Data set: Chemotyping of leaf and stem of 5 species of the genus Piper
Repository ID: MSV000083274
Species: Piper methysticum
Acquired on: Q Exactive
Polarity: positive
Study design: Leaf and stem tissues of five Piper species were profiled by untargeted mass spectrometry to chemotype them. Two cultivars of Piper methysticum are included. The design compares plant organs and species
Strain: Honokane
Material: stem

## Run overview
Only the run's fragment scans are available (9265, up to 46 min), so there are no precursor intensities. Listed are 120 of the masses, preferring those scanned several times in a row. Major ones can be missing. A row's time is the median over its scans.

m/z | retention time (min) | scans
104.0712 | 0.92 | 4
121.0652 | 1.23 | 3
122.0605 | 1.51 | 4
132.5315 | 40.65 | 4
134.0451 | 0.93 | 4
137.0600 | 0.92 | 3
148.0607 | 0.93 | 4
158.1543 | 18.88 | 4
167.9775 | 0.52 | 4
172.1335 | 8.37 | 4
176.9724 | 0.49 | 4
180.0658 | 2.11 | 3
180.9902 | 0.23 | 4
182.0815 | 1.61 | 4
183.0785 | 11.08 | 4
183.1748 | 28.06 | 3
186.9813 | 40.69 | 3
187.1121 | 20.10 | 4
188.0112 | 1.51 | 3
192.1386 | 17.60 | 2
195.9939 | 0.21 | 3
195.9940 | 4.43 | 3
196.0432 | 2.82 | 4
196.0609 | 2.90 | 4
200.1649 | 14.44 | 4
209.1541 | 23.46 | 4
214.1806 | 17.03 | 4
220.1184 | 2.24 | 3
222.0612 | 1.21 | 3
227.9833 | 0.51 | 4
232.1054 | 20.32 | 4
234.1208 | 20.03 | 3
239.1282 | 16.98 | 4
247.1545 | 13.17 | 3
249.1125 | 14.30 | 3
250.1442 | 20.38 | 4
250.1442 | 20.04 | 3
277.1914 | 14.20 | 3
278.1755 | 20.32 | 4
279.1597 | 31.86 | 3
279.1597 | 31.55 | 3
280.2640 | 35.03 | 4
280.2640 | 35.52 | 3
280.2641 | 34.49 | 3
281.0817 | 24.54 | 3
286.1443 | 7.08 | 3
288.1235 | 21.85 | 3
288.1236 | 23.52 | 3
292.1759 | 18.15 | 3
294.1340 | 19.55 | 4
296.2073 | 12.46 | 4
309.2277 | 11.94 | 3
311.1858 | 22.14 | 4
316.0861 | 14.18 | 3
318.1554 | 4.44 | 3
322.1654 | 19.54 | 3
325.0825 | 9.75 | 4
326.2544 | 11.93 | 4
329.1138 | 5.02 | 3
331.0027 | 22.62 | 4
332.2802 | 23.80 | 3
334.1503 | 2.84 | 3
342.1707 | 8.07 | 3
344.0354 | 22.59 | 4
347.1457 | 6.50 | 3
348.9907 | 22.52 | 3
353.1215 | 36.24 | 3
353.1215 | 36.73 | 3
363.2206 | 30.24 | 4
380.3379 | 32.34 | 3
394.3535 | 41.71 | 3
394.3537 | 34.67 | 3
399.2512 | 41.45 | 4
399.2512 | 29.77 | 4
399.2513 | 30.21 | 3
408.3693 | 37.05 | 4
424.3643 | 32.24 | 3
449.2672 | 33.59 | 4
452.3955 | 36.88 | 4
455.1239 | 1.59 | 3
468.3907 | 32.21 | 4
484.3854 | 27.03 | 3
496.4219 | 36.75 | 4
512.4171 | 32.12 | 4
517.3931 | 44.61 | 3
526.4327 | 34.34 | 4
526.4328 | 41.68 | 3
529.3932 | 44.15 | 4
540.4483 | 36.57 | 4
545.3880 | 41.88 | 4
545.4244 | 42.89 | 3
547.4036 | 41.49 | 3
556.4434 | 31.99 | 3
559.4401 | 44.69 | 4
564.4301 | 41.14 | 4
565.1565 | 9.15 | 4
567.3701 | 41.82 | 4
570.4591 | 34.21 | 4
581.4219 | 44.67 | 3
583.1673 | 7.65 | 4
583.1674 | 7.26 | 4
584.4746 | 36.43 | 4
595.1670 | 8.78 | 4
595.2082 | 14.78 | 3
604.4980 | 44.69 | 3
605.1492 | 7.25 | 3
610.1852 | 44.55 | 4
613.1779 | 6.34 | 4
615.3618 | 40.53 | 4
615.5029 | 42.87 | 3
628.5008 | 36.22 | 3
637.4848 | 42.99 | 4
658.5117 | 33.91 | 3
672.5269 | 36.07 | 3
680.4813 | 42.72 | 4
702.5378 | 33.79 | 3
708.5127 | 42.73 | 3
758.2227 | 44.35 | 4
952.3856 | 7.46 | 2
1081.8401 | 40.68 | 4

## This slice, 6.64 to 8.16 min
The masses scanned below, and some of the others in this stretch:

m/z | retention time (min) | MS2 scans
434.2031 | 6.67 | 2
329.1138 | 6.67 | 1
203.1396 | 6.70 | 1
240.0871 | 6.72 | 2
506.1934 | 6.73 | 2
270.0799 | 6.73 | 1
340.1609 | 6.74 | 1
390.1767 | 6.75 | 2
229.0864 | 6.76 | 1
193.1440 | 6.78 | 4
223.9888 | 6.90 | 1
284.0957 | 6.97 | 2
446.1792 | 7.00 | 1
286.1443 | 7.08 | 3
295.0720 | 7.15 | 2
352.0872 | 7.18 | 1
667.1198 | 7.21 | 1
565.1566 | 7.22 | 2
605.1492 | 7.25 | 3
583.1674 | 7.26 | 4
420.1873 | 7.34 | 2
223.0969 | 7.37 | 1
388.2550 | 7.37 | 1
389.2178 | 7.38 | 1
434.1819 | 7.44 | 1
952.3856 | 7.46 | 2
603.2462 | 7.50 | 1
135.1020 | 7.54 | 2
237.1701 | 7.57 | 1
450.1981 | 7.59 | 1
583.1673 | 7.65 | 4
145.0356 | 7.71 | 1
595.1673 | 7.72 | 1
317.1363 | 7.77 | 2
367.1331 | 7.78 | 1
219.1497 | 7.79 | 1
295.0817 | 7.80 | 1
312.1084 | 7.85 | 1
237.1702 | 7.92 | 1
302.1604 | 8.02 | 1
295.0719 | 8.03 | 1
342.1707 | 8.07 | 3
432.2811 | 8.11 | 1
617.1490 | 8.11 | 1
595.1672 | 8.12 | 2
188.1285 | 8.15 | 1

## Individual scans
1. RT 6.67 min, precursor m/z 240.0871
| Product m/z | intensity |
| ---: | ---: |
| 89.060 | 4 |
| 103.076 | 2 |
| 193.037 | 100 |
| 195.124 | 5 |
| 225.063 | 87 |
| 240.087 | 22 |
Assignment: Formula only (level 4): C11H13NO5, [M+H]+.
Peak formulas, by exact mass: 240.087: precursor; 225.063: C10H11NO5+•; 193.037: C9H7NO4+•

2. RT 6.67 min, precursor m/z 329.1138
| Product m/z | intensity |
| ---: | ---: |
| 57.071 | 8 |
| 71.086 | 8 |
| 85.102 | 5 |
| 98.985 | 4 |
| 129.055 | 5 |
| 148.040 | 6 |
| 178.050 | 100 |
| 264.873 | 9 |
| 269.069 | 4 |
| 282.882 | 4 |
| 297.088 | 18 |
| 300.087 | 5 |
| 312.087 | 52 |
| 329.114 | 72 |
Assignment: Composition C17H17N2O5+; not identified further. (p = 0.91).
Peak formulas, by exact mass: 329.114: precursor; 312.087: C17H14NO5+ loss of NH3; 300.087: C16H14NO5+ loss of CH3N; 297.088: C16H13N2O4+ loss of CH4O; 178.050: C9H8NO3+; 148.040: C8H6NO2+; 129.055: C6H9O3+; 71.086: C5H11+; 57.071: C4H9+

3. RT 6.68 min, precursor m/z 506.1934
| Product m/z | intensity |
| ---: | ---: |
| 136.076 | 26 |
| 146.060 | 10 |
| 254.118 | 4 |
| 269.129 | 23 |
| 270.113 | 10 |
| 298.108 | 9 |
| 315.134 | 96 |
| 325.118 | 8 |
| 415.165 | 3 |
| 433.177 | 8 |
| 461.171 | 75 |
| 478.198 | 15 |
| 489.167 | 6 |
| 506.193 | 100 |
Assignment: C27H28N3O7+; most likely C27H27N3O7 as [M+H]+. No structure assigned. (p = 0.97). Likely class: Carboxylic acids and derivatives.
Peak formulas, by exact mass: 506.193: precursor; 489.167: C27H25N2O7+ loss of NH3; 478.198: C26H28N3O6+ loss of CO; 461.171: C26H25N2O6+ loss of CH3NO; 433.177: C25H25N2O5+ loss of C2H3NO2; 325.118: C18H17N2O4+; 315.134: C17H19N2O4+; 298.108: C17H16NO4+; 270.113: C16H16NO3+; 269.129: C16H17N2O2+; 254.118: C16H16NO2+; 146.060: C9H8NO+; 136.076: C8H10NO+
Ranked candidates for C27H27N3O7 [M+H]+: NC1Cc2ccc(O)c(c2)Oc2ccc(cc2)CC(C(=O)O)NC(=O)C(Cc2ccc(O)cc2)NC1=O (in silico): 0.12; NC1Cc2ccc(cc2)Oc2cc(ccc2O)CC(C(=O)O)NC(=O)C(Cc2ccc(O)cc2)NC1=O (in silico): 0.04; something else: 0.84

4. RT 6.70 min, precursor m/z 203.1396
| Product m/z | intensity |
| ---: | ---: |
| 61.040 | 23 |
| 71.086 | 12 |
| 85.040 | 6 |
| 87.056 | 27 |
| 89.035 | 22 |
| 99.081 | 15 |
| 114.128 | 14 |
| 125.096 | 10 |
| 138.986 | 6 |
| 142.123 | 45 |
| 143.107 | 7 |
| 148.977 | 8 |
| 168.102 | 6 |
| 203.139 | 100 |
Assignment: Composition C9H19N2O3+; not identified further. (p = 1.00).
Peak formulas, by exact mass: 203.139: precursor; 168.102: C9H14NO2+ loss of H2O + NH3; 143.107: C8H15O2+ loss of CH4N2O; 142.123: C8H16NO+ loss of CH3NO2; 125.096: C8H13O+ loss of CH6N2O2; 114.128: C7H16N+ loss of C2H3NO3; 99.081: C6H11O+; 89.035: C2H5N2O2+; 87.056: C3H7N2O+; 85.040: C3H5N2O+; 71.086: C5H11+

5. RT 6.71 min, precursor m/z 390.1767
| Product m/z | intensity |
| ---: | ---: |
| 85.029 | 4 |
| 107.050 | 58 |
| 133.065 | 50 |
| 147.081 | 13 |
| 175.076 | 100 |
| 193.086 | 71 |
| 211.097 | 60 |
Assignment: C17H28NO9+; most likely C17H24O9 as [M+NH4]+. No structure assigned. (p = 0.99). Likely class: Fatty Acyls.
Peak formulas, by exact mass: 211.097: C11H15O4+; 193.086: C11H13O3+; 175.076: C11H11O2+; 147.081: C10H11O+; 133.065: C9H9O+; 107.050: C7H7O+

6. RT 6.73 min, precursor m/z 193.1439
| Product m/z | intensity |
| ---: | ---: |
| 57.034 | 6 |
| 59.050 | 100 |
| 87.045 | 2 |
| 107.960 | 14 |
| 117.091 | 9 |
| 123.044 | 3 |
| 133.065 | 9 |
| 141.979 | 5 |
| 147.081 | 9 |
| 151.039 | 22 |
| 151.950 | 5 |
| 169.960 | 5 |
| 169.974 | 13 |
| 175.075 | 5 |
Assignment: C9H21O4+; most likely C9H20O4 as [M+H]+. No structure assigned. (p = 0.91). Likely class: Organooxygen compounds.
Peak formulas, by exact mass: 117.091: C6H13O2+ loss of C3H8O2; 59.050: C3H7O+; 57.034: C3H5O+
Ranked candidates for C9H20O4 [M+H]+: 2-[2-(2-hydroxypropoxy)propoxy]propan-1-ol, CC(O)COC(C)COC(C)CO: 0.18; 3-[3-(3-hydroxypropoxy)propoxy]propan-1-ol, OCCCOCCCOCCCO: 0.05; 1-[2-(2-hydroxypropoxy)propoxy]propan-2-ol, CC(O)COCC(C)OCC(C)O: 0.03; something else: 0.74

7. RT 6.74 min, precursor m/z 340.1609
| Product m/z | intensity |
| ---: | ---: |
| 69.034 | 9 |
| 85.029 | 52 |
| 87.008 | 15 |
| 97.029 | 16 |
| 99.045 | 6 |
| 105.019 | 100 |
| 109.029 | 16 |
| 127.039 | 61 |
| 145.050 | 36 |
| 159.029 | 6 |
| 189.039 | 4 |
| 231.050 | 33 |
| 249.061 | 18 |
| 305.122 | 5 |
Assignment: C13H26NO9+; most likely C13H22O9 as [M+NH4]+. No structure assigned. (p = 0.99).
Peak formulas, by exact mass: 159.029: C6H7O5+; 145.050: C6H9O4+; 127.039: C6H7O3+; 109.029: C6H5O2+; 105.019: C3H5O4+; 99.045: C5H7O2+; 97.029: C5H5O2+; 87.008: C3H3O3+; 85.029: C4H5O2+; 69.034: C4H5O+
Ranked candidates for C13H22O9 [M+NH4]+: CCCCOC1OC(COC(=O)CC(=O)O)C(O)C(O)C1O (in silico): 0.11; CC(C)COC1OC(COC(=O)CC(=O)O)C(O)C(O)C1O (in silico): 0.03; something else: 0.86

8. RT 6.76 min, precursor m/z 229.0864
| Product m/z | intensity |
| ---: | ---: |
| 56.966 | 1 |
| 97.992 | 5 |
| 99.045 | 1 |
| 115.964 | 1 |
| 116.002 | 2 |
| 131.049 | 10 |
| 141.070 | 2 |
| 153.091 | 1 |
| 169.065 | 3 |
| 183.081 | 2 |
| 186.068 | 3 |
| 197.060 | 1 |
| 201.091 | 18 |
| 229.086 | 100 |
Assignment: Formula C14H12O3, ion [M+H]+. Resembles Desmethoxyyangonin (COc1cc(C=Cc2ccccc2)oc(=O)c1) but not peak for peak; possibly an isomer.
Peak formulas, by exact mass: 229.086: precursor; 201.091: C13H13O2+ loss of CO; 197.060: C13H9O2+ loss of CH4O; 186.068: C12H10O2+•; 183.081: C13H11O+ loss of CH2O2; 169.065: C12H9O+ loss of C2H4O2; 141.070: C11H9+ loss of C3H4O3; 131.049: C9H7O+ loss of C5H6O2

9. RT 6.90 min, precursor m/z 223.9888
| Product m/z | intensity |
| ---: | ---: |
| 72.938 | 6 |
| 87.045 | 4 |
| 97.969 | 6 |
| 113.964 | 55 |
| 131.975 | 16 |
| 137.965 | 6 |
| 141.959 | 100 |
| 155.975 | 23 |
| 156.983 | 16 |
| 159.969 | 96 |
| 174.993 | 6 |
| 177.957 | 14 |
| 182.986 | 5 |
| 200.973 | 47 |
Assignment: Likely inorganic or metal-containing ion. (p = 0.80)

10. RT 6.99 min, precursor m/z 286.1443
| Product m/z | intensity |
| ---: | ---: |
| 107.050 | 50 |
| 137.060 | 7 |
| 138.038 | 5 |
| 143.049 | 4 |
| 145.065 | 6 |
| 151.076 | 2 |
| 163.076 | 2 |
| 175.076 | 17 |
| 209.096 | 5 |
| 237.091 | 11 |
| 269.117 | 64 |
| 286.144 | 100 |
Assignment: C17H19NO3, seen as [M+H]+. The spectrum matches Coclaurine, COc1cc2c(cc1O)C(Cc1ccc(O)cc1)NCC2 (MSI level 2).
Peak formulas, by exact mass: 286.144: precursor; 269.117: C17H17O3+ loss of NH3; 237.091: C16H13O2+; 209.096: C15H13O+ loss of C2H7NO2; 175.076: C11H11O2+; 163.076: C10H11O2+; 151.076: C9H11O2+; 145.065: C10H9O+; 143.049: C10H7O+; 137.060: C8H9O2+; 107.050: C7H7O+ hydroxybenzyl

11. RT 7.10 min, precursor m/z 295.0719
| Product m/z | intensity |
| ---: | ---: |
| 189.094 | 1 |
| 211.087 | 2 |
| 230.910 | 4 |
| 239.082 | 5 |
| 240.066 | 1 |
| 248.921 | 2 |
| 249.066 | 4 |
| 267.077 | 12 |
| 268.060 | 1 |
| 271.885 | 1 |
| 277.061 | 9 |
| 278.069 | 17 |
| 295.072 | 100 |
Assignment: C16H11N2O4+; most likely C16H10N2O4 as [M+H]+. No structure assigned. (p = 0.72).
Peak formulas, by exact mass: 295.072: precursor; 278.069: C16H10N2O3+•; 277.061: C16H9N2O3+ loss of H2O; 268.060: C15H10NO4+ loss of HCN; 267.077: C15H11N2O3+ loss of CO; 249.066: C15H9N2O2+ loss of CH2O2; 239.082: C14H11N2O2+ loss of C2O2; 211.087: C13H11N2O+ loss of C3O3
Ranked candidates for C16H10N2O4 [M+H]+: 2-(5,6-dihydroxy-1H-indol-2-yl)-1H-indole-5,6-dione, O=C1C=c2cc(-c3cc4cc(O)c(O)cc4[nH]3)[nH]c2=CC1=O: 0.17; 2-(5,6-dihydroxy-1H-indol-4-yl)-1H-indole-5,6-dione, O=C1C=c2cc(-c3c(O)c(O)cc4[nH]ccc34)[nH]c2=CC1=O: 0.05; 2-(2,5-dihydroxy-1H-indol-3-yl)-5-hydroxyindol-3-one, O=C1C(c2c(O)[nH]c3ccc(O)cc23)=Nc2ccc(O)cc21: 0.05; O=C1C(=C2Nc3ccc(O)cc3C2=O)Nc2ccc(O)cc21 (in silico): 0.04; something else: 0.69

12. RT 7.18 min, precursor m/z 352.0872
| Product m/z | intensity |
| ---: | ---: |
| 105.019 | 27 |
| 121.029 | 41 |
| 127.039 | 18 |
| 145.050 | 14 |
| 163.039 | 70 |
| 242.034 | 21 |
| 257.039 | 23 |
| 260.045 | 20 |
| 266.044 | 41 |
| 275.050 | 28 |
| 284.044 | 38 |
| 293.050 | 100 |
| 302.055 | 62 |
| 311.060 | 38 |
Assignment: Small ions: 145.050 C6H9O4+, 127.039 C6H7O3+, 105.019 C3H5O4+. Formula: undetermined. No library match.

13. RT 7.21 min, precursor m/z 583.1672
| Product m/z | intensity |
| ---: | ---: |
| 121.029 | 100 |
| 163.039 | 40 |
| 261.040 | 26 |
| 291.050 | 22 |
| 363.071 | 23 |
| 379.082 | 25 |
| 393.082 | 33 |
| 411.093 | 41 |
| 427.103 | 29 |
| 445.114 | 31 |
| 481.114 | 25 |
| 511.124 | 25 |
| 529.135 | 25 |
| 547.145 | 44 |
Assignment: C26H31O15+; most likely C26H30O15 as [M+H]+. No structure assigned. (p = 0.98).
Peak formulas, by exact mass: 547.145: C26H27O13+ loss of 2 H2O; 529.135: C26H25O12+ loss of 3 H2O; 511.124: C26H23O11+; 481.114: C25H21O10+; 445.114: C22H21O10+; 411.093: C18H19O11+; 393.082: C18H17O10+; 363.071: C17H15O9+; 291.050: C14H11O7+; 261.040: C13H9O6+; 163.039: C9H7O3+; 121.029: C7H5O2+
Ranked candidates for C26H30O15 [M+H]+: O=C(CC(=O)c1c(O)c(C2OCC(O)C(O)C2O)c(O)c(C2OC(CO)C(O)C(O)C2O)c1O)c1ccc(O)cc1: 0.12; something else: 0.88

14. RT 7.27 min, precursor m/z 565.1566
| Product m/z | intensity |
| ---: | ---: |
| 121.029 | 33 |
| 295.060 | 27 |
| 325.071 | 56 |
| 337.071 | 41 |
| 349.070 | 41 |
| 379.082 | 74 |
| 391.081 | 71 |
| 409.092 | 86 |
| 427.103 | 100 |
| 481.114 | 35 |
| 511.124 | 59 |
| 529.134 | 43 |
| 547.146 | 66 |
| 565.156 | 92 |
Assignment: Elutes with scan 13, and together they fit one molecule, C26H30O15, as [M+H]+ there and [M+H-H2O]+ here. From this scan alone: Tentative: Isoschaftoside (C26H28O14, [M+H]+), O=c1cc(-c2ccc(O)cc2)oc2c(C3OC(CO)C(O)C(O)C3O)c(O)c(C3OCC(O)C(O)C3O)c(O)c12, or a close isomer. The isomer Schaftoside (O=c1cc(-c2ccc(O)cc2)oc2c(C3OCC(O)C(O)C3O)c(O)c(C3OC(CO)C(O)C(O)C3O)c(O)c12) fits about as well.
Peak formulas, by exact mass: 565.156: precursor; 547.146: C26H27O13+ loss of H2O; 529.134: C26H25O12+ loss of 2 H2O; 511.124: C26H23O11+ loss of 3 H2O; 481.114: C25H21O10+; 427.103: C22H19O9+; 337.071: C19H13O6+; 325.071: C18H13O6+; 295.060: C17H11O5+; 121.029: C7H5O2+

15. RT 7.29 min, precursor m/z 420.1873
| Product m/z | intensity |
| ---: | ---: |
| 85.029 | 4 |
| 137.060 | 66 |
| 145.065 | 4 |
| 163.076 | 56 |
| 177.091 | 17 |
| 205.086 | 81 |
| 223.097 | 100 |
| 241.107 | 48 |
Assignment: C18H30NO10+; most likely C18H26O10 as [M+NH4]+. No structure assigned. (p = 1.00).
Peak formulas, by exact mass: 241.107: C12H17O5+; 223.097: C12H15O4+; 205.086: C12H13O3+; 177.091: C11H13O2+; 163.076: C10H11O2+; 137.060: C8H9O2+

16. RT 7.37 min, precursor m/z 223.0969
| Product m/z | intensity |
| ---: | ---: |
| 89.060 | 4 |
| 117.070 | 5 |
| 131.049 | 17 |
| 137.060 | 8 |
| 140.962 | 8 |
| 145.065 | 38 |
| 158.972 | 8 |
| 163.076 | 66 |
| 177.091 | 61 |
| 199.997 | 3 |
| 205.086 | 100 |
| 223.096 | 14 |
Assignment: Composition C12H15O4+; not identified further. (p = 1.00).
Peak formulas, by exact mass: 223.096: precursor; 205.086: C12H13O3+ loss of H2O; 177.091: C11H13O2+ loss of CH2O2; 163.076: C10H11O2+ loss of C2H4O2; 145.065: C10H9O+ loss of C2H6O3; 137.060: C8H9O2+ loss of C4H6O2; 131.049: C9H7O+ loss of C3H8O3; 117.070: C9H9+; 89.060: C4H9O2+

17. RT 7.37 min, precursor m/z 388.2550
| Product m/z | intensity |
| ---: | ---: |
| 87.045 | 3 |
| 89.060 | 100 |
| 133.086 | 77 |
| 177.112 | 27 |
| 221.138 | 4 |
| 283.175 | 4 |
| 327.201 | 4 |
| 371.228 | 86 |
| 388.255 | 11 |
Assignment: Octaethylene glycol, OCCOCCOCCOCCOCCOCCOCCOCCO; C16H34O9, [M+NH4]+. No standard was run. (p = 0.92).
Peak formulas, by exact mass: 388.255: precursor; 371.228: C16H35O9+ loss of NH3; 283.175: C12H27O7+ from *OCCOCCOCCOCCOCCOCCO; 177.112: C8H17O4+ from *CCOCCOCCOCCO; 133.086: C6H13O3+ from *CCOCCOCCO; 89.060: C4H9O2+ from *CCOCCO
Ranked candidates for C16H34O9 [M+NH4]+: Octaethylene glycol, OCCOCCOCCOCCOCCOCCOCCOCCO: 0.92; something else: 0.08

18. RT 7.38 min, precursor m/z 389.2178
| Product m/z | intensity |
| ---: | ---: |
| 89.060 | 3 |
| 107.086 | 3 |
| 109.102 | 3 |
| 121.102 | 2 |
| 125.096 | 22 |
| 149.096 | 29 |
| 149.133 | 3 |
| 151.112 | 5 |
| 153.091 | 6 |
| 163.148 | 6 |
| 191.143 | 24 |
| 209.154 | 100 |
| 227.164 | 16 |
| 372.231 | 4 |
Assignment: C19H33O8+; most likely C19H32O8 as [M+H]+. No structure assigned. (p = 0.80).
Peak formulas, by exact mass: 227.164: C13H23O3+; 209.154: C13H21O2+; 191.143: C13H19O+; 163.148: C12H19+; 153.091: C9H13O2+; 151.112: C10H15O+; 149.096: C10H13O+; 125.096: C8H13O+

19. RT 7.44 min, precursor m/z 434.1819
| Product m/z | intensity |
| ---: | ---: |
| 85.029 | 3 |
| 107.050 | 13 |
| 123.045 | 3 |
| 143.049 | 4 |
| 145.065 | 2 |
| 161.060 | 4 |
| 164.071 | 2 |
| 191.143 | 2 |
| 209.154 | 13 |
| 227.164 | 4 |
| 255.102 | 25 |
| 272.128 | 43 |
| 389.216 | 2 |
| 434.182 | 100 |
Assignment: [M+H]+ of C22H27NO8; a weak lead is OCC1OC(Oc2ccc(CC3NCCc4cc(O)c(O)cc43)cc2)C(O)C(O)C1O or something close to it. (p = 0.51).
Peak formulas, by exact mass: 434.182: precursor; 272.128: C16H18NO3+; 255.102: C16H15O3+; 227.164: C13H23O3+; 209.154: C13H21O2+; 191.143: C13H19O+; 164.071: C9H10NO2+; 161.060: C10H9O2+; 145.065: C10H9O+; 143.049: C10H7O+; 123.045: C7H7O2+; 107.050: C7H7O+; 85.029: C4H5O2+

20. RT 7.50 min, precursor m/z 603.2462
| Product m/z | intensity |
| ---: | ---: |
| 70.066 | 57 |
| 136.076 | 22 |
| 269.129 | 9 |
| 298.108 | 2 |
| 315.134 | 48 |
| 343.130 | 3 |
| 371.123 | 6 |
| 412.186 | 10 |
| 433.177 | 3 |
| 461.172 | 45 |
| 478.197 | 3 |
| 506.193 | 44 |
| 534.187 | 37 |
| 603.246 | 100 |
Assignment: C32H35N4O8+; most likely C32H34N4O8 as [M+H]+. No structure assigned. (p = 0.97).
Peak formulas, by exact mass: 603.246: precursor; 534.187: C28H28N3O8+ loss of C4H7N; 506.193: C27H28N3O7+ loss of C5H7NO; 478.197: C26H28N3O6+; 461.172: C26H25N2O6+; 433.177: C25H25N2O5+; 412.186: C22H26N3O5+; 371.123: C19H19N2O6+; 343.130: C18H19N2O5+; 315.134: C17H19N2O4+; 298.108: C17H16NO4+; 269.129: C16H17N2O2+; 136.076: C8H10NO+; 70.066: C4H8N+

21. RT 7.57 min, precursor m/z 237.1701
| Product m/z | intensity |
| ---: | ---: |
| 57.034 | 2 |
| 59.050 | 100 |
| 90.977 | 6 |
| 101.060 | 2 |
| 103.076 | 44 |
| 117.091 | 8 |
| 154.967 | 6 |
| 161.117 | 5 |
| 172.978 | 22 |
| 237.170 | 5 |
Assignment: C11H25O5+; most likely C11H24O5 as [M+H]+. No structure assigned. (p = 0.96). Likely class: Organooxygen compounds.
Peak formulas, by exact mass: 237.170: precursor; 161.117: C8H17O3+ loss of C3H8O2; 117.091: C6H13O2+; 103.076: C5H11O2+; 59.050: C3H7O+

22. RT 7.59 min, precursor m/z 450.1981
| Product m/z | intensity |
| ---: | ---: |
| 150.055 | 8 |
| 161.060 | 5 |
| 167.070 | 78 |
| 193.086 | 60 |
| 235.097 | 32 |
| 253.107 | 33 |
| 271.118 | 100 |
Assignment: C19H32NO11+; most likely C19H28O11 as [M+NH4]+. No structure assigned. (p = 0.97).
Peak formulas, by exact mass: 271.118: C13H19O6+; 253.107: C13H17O5+; 235.097: C13H15O4+; 193.086: C11H13O3+; 167.070: C9H11O3+; 161.060: C10H9O2+; 150.055: C8H8NO2+

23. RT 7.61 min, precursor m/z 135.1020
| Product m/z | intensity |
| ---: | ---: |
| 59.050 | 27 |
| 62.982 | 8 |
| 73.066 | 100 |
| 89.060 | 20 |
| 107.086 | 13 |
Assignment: [M+H]+ of C6H14O3; a weak lead is 2-(2-Ethoxyethoxy)ethanol, CCOCCOCCO or something close to it. (p = 0.52).
Peak formulas, by exact mass: 89.060: C4H9O2+ loss of C2H6O; 73.066: C4H9O+ loss of C2H6O2; 59.050: C3H7O+ loss of C3H8O2
Ranked candidates for C6H14O3 [M+H]+: 2-(2-Ethoxyethoxy)ethanol, CCOCCOCCO: 0.47; something else: 0.53

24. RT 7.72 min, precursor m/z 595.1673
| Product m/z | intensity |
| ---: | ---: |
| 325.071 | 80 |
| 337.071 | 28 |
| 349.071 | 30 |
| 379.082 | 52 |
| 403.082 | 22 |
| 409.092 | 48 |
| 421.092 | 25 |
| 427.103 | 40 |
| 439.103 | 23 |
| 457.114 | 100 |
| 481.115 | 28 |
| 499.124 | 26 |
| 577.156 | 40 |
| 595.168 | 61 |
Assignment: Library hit: Vicenin 2; C27H30O15; [M+H]+; O=c1cc(-c2ccc(O)cc2)oc2c(C3OC(CO)C(O)C(O)C3O)c(O)c(C3OC(CO)C(O)C(O)C3O)c(O)c12. The isomer 5,7-dihydroxy-3-(4-hydroxyphenyl)-6,8-bis[3,4,5-trihydroxy-6-(hydroxymethyl)oxan-2-yl]chromen-4-one (O=c1c(-c2ccc(O)cc2)coc2c(C3OC(CO)C(O)C(O)C3O)c(O)c(C3OC(CO)C(O)C(O)C3O)c(O)c12) fits about as well.
Peak formulas, by exact mass: 595.168: precursor; 577.156: C27H29O14+ loss of H2O; 499.124: C25H23O11+; 481.115: C25H21O10+; 457.114: C23H21O10+; 427.103: C22H19O9+; 337.071: C19H13O6+; 325.071: C18H13O6+

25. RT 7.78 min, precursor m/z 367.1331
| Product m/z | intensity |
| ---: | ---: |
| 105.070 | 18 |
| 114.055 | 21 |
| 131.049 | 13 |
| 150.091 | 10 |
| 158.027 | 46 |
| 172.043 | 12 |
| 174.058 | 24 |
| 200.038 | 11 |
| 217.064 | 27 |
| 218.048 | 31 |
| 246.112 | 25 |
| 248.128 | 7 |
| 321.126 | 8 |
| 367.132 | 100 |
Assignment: C17H23N2O5S+; most likely C17H22N2O5S as [M+H]+. No structure assigned. (p = 0.97).
Peak formulas, by exact mass: 367.132: precursor; 248.128: C14H18NO3+; 246.112: C14H16NO3+; 218.048: C8H12NO4S+; 200.038: C8H10NO3S+; 174.058: C7H12NO2S+; 172.043: C7H10NO2S+; 158.027: C6H8NO2S+; 150.091: C9H12NO+; 131.049: C9H7O+; 114.055: C5H8NO2+; 105.070: C8H9+

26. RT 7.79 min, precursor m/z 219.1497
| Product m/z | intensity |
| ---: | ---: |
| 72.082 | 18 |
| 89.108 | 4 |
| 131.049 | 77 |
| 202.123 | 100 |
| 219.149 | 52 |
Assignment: Tentatively Cinnamoyl putrescin, NCCCCNC(=O)C=Cc1ccccc1 (C13H18N2O, [M+H]+). (p = 0.67).
Peak formulas, by exact mass: 219.149: precursor; 202.123: C13H16NO+ loss of NH3; 131.049: C9H7O+ loss of C4H12N2; 72.082: C4H10N+
Ranked candidates for C13H18N2O [M+H]+: Cinnamoyl putrescin, NCCCCNC(=O)C=Cc1ccccc1: 0.67; something else: 0.33

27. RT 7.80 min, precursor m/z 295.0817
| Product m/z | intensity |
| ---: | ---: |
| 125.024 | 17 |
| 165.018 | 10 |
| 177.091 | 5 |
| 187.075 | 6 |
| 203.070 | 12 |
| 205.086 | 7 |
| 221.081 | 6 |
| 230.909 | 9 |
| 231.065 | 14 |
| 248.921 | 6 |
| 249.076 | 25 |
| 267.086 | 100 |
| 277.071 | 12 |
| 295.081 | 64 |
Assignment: Composition C14H15O7+; not identified further. (p = 0.99).
Peak formulas, by exact mass: 295.081: precursor; 277.071: C14H13O6+ loss of H2O; 267.086: C13H15O6+ loss of CO; 249.076: C13H13O5+ loss of CH2O2; 231.065: C13H11O4+ loss of CH2O2 + H2O; 221.081: C12H13O4+ loss of C2H2O3; 205.086: C12H13O3+ loss of C2H2O4; 203.070: C12H11O3+ loss of C2H4O4; 187.075: C12H11O2+; 177.091: C11H13O2+; 165.018: C8H5O4+; 125.024: C6H5O3+

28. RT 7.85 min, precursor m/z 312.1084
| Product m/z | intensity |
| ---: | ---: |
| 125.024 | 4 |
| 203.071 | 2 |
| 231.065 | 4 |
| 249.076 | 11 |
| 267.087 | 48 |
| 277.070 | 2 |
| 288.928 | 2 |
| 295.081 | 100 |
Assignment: C14H18NO7+; most likely C14H14O7 as [M+NH4]+. No structure assigned. (p = 0.99).
Peak formulas, by exact mass: 295.081: C14H15O7+ loss of NH3; 267.087: C13H15O6+ loss of CH3NO; 249.076: C13H13O5+ loss of CH5NO2; 231.065: C13H11O4+

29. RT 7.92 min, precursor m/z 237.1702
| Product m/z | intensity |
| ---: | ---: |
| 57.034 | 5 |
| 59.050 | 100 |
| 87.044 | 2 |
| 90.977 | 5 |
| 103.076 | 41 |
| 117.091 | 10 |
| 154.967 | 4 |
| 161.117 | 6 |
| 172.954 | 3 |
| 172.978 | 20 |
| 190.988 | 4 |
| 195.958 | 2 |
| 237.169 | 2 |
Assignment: C11H25O5+; most likely C11H24O5 as [M+H]+. No structure assigned. (p = 0.96).
Peak formulas, by exact mass: 237.169: precursor; 161.117: C8H17O3+ loss of C3H8O2; 117.091: C6H13O2+; 103.076: C5H11O2+; 59.050: C3H7O+; 57.034: C3H5O+

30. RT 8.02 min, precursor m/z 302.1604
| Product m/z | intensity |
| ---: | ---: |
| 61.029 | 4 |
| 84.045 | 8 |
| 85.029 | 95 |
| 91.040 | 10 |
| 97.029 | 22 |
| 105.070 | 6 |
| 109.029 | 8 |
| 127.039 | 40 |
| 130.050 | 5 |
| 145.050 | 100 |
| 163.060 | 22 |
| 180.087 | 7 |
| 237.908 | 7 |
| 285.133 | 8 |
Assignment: Composition C14H24NO6+; not identified further. (p = 1.00).
Peak formulas, by exact mass: 285.133: C14H21O6+ loss of NH3; 180.087: C6H14NO5+; 163.060: C6H11O5+; 145.050: C6H9O4+; 127.039: C6H7O3+; 109.029: C6H5O2+; 105.070: C8H9+; 97.029: C5H5O2+; 91.040: C3H7O3+; 85.029: C4H5O2+; 61.029: C2H5O2+

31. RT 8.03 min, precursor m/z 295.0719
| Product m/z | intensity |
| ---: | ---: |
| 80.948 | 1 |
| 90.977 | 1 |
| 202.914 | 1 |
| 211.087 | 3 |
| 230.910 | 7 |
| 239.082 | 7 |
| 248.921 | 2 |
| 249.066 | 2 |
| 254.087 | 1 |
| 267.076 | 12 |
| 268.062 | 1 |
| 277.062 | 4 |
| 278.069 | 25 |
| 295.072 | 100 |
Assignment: C16H11N2O4+; most likely C16H10N2O4 as [M+H]+. No structure assigned. (p = 0.72).
Peak formulas, by exact mass: 295.072: precursor; 278.069: C16H10N2O3+•; 277.062: C16H9N2O3+ loss of H2O; 267.076: C15H11N2O3+ loss of CO; 249.066: C15H9N2O2+ loss of CH2O2; 239.082: C14H11N2O2+ loss of C2O2; 211.087: C13H11N2O+ loss of C3O3
Ranked candidates for C16H10N2O4 [M+H]+: 2-(5,6-dihydroxy-1H-indol-2-yl)-1H-indole-5,6-dione, O=C1C=c2cc(-c3cc4cc(O)c(O)cc4[nH]3)[nH]c2=CC1=O: 0.17; 2-(5,6-dihydroxy-1H-indol-4-yl)-1H-indole-5,6-dione, O=C1C=c2cc(-c3c(O)c(O)cc4[nH]ccc34)[nH]c2=CC1=O: 0.05; 2-(2,5-dihydroxy-1H-indol-3-yl)-5-hydroxyindol-3-one, O=C1C(c2c(O)[nH]c3ccc(O)cc23)=Nc2ccc(O)cc21: 0.05; O=C1C(=C2Nc3ccc(O)cc3C2=O)Nc2ccc(O)cc21 (in silico): 0.04; something else: 0.69

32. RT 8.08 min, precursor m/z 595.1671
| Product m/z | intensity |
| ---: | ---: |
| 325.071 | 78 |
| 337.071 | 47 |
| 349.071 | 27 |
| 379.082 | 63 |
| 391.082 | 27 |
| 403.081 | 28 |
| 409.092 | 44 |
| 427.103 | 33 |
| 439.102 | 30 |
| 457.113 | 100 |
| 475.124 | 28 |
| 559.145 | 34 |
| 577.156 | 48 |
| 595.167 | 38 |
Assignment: Putatively Vicenin 2 (C27H30O15, [M+H]+): O=c1cc(-c2ccc(O)cc2)oc2c(C3OC(CO)C(O)C(O)C3O)c(O)c(C3OC(CO)C(O)C(O)C3O)c(O)c12 Alternative with the same formula: 5,7-dihydroxy-3-(4-hydroxyphenyl)-6,8-bis[3,4,5-trihydroxy-6-(hydroxymethyl)oxan-2-yl]chromen-4-one (O=c1c(-c2ccc(O)cc2)coc2c(C3OC(CO)C(O)C(O)C3O)c(O)c(C3OC(CO)C(O)C(O)C3O)c(O)c12).
Peak formulas, by exact mass: 595.167: precursor; 577.156: C27H29O14+ loss of H2O; 559.145: C27H27O13+ loss of 2 H2O; 475.124: C23H23O11+; 457.113: C23H21O10+; 427.103: C22H19O9+; 337.071: C19H13O6+; 325.071: C18H13O6+

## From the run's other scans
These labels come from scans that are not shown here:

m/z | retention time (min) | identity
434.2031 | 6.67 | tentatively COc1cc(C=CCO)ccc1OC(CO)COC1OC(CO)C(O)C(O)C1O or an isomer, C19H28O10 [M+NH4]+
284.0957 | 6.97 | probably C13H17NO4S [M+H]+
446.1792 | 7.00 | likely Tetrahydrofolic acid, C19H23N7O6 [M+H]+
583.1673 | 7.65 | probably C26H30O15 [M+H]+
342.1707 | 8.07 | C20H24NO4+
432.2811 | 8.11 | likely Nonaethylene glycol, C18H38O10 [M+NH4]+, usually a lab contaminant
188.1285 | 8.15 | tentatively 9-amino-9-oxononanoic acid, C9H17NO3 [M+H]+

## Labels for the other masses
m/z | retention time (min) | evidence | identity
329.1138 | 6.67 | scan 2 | C17H17N2O5+
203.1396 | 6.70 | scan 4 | C9H19N2O3+
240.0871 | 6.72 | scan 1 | probably C11H13NO5 [M+H]+
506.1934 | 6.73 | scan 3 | probably C27H27N3O7 [M+H]+
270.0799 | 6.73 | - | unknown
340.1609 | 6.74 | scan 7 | probably C13H22O9 [M+NH4]+
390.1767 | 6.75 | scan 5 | probably C17H24O9 [M+NH4]+
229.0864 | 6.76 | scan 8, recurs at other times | tentatively Desmethoxyyangonin or an isomer, C14H12O3 [M+H]+ (perhaps background, or a peak's tail)
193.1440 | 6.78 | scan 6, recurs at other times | probably C9H20O4 [M+H]+ (perhaps background, or a peak's tail)
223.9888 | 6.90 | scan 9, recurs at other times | probably an inorganic or metal-containing ion (perhaps background, or a peak's tail)
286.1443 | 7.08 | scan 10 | putatively Coclaurine, C17H19NO3 [M+H]+
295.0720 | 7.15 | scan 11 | probably C16H10N2O4 [M+H]+
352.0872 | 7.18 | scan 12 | unknown
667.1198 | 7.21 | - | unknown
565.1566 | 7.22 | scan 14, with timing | tentatively Isoschaftoside or an isomer, C26H28O14 [M+H]+, though it may just be [M+H-H2O]+ of the molecule that gives 583.1674 (C26H30O15)
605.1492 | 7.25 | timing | probably [M+Na]+ of the molecule that gives 583.1674 (C26H30O15)
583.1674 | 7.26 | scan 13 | probably C26H30O15 [M+H]+
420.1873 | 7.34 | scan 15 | probably C18H26O10 [M+NH4]+
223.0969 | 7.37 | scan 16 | C12H15O4+
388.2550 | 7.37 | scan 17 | Octaethylene glycol, C16H34O9 [M+NH4]+, usually a lab contaminant
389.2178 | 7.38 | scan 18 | probably C19H32O8 [M+H]+
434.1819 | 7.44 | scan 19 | tentatively OCC1OC(Oc2ccc(CC3NCCc4cc(O)c(O)cc43)cc2)C(O)C(O)C1O or an isomer, C22H27NO8 [M+H]+
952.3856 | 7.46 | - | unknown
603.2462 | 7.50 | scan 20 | probably C32H34N4O8 [M+H]+
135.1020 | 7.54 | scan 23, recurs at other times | tentatively 2-(2-Ethoxyethoxy)ethanol or an isomer, C6H14O3 [M+H]+, usually a lab contaminant (perhaps background, or a peak's tail)
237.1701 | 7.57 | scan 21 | probably C11H24O5 [M+H]+
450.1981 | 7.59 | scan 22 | probably C19H28O11 [M+NH4]+
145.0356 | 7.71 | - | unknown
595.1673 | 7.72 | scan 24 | putatively Vicenin 2 or an isomer, C27H30O15 [M+H]+
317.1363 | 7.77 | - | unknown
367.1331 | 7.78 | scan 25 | probably C17H22N2O5S [M+H]+
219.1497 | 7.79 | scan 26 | tentatively Cinnamoyl putrescin, C13H18N2O [M+H]+
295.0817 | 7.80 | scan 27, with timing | probably [M+H]+ of the molecule that gives 312.1084 (C14H14O7)
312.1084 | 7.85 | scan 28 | probably C14H14O7 [M+NH4]+
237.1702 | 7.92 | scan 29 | probably C11H24O5 [M+H]+
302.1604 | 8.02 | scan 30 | C14H24NO6+
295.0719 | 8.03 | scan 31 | probably C16H10N2O4 [M+H]+
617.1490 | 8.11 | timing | probably [M+Na]+ of the molecule that gives 595.1672 (putatively Vicenin 2 or an isomer)
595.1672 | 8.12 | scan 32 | putatively Vicenin 2 or an isomer, C27H30O15 [M+H]+

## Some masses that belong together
- At 7.26 min, 2 masses probably come from one molecule, C26H30O15: 583.1674 [M+H]+ and 605.1492 [M+Na]+.
- At 7.85 min, 2 masses probably come from one molecule, C14H14O7: 312.1084 [M+NH4]+ and 295.0817 [M+H]+.
- At 8.12 min, 2 masses probably come from one molecule, putatively Vicenin 2 or an isomer (C27H30O15): 595.1672 [M+H]+ and 617.1490 [M+Na]+.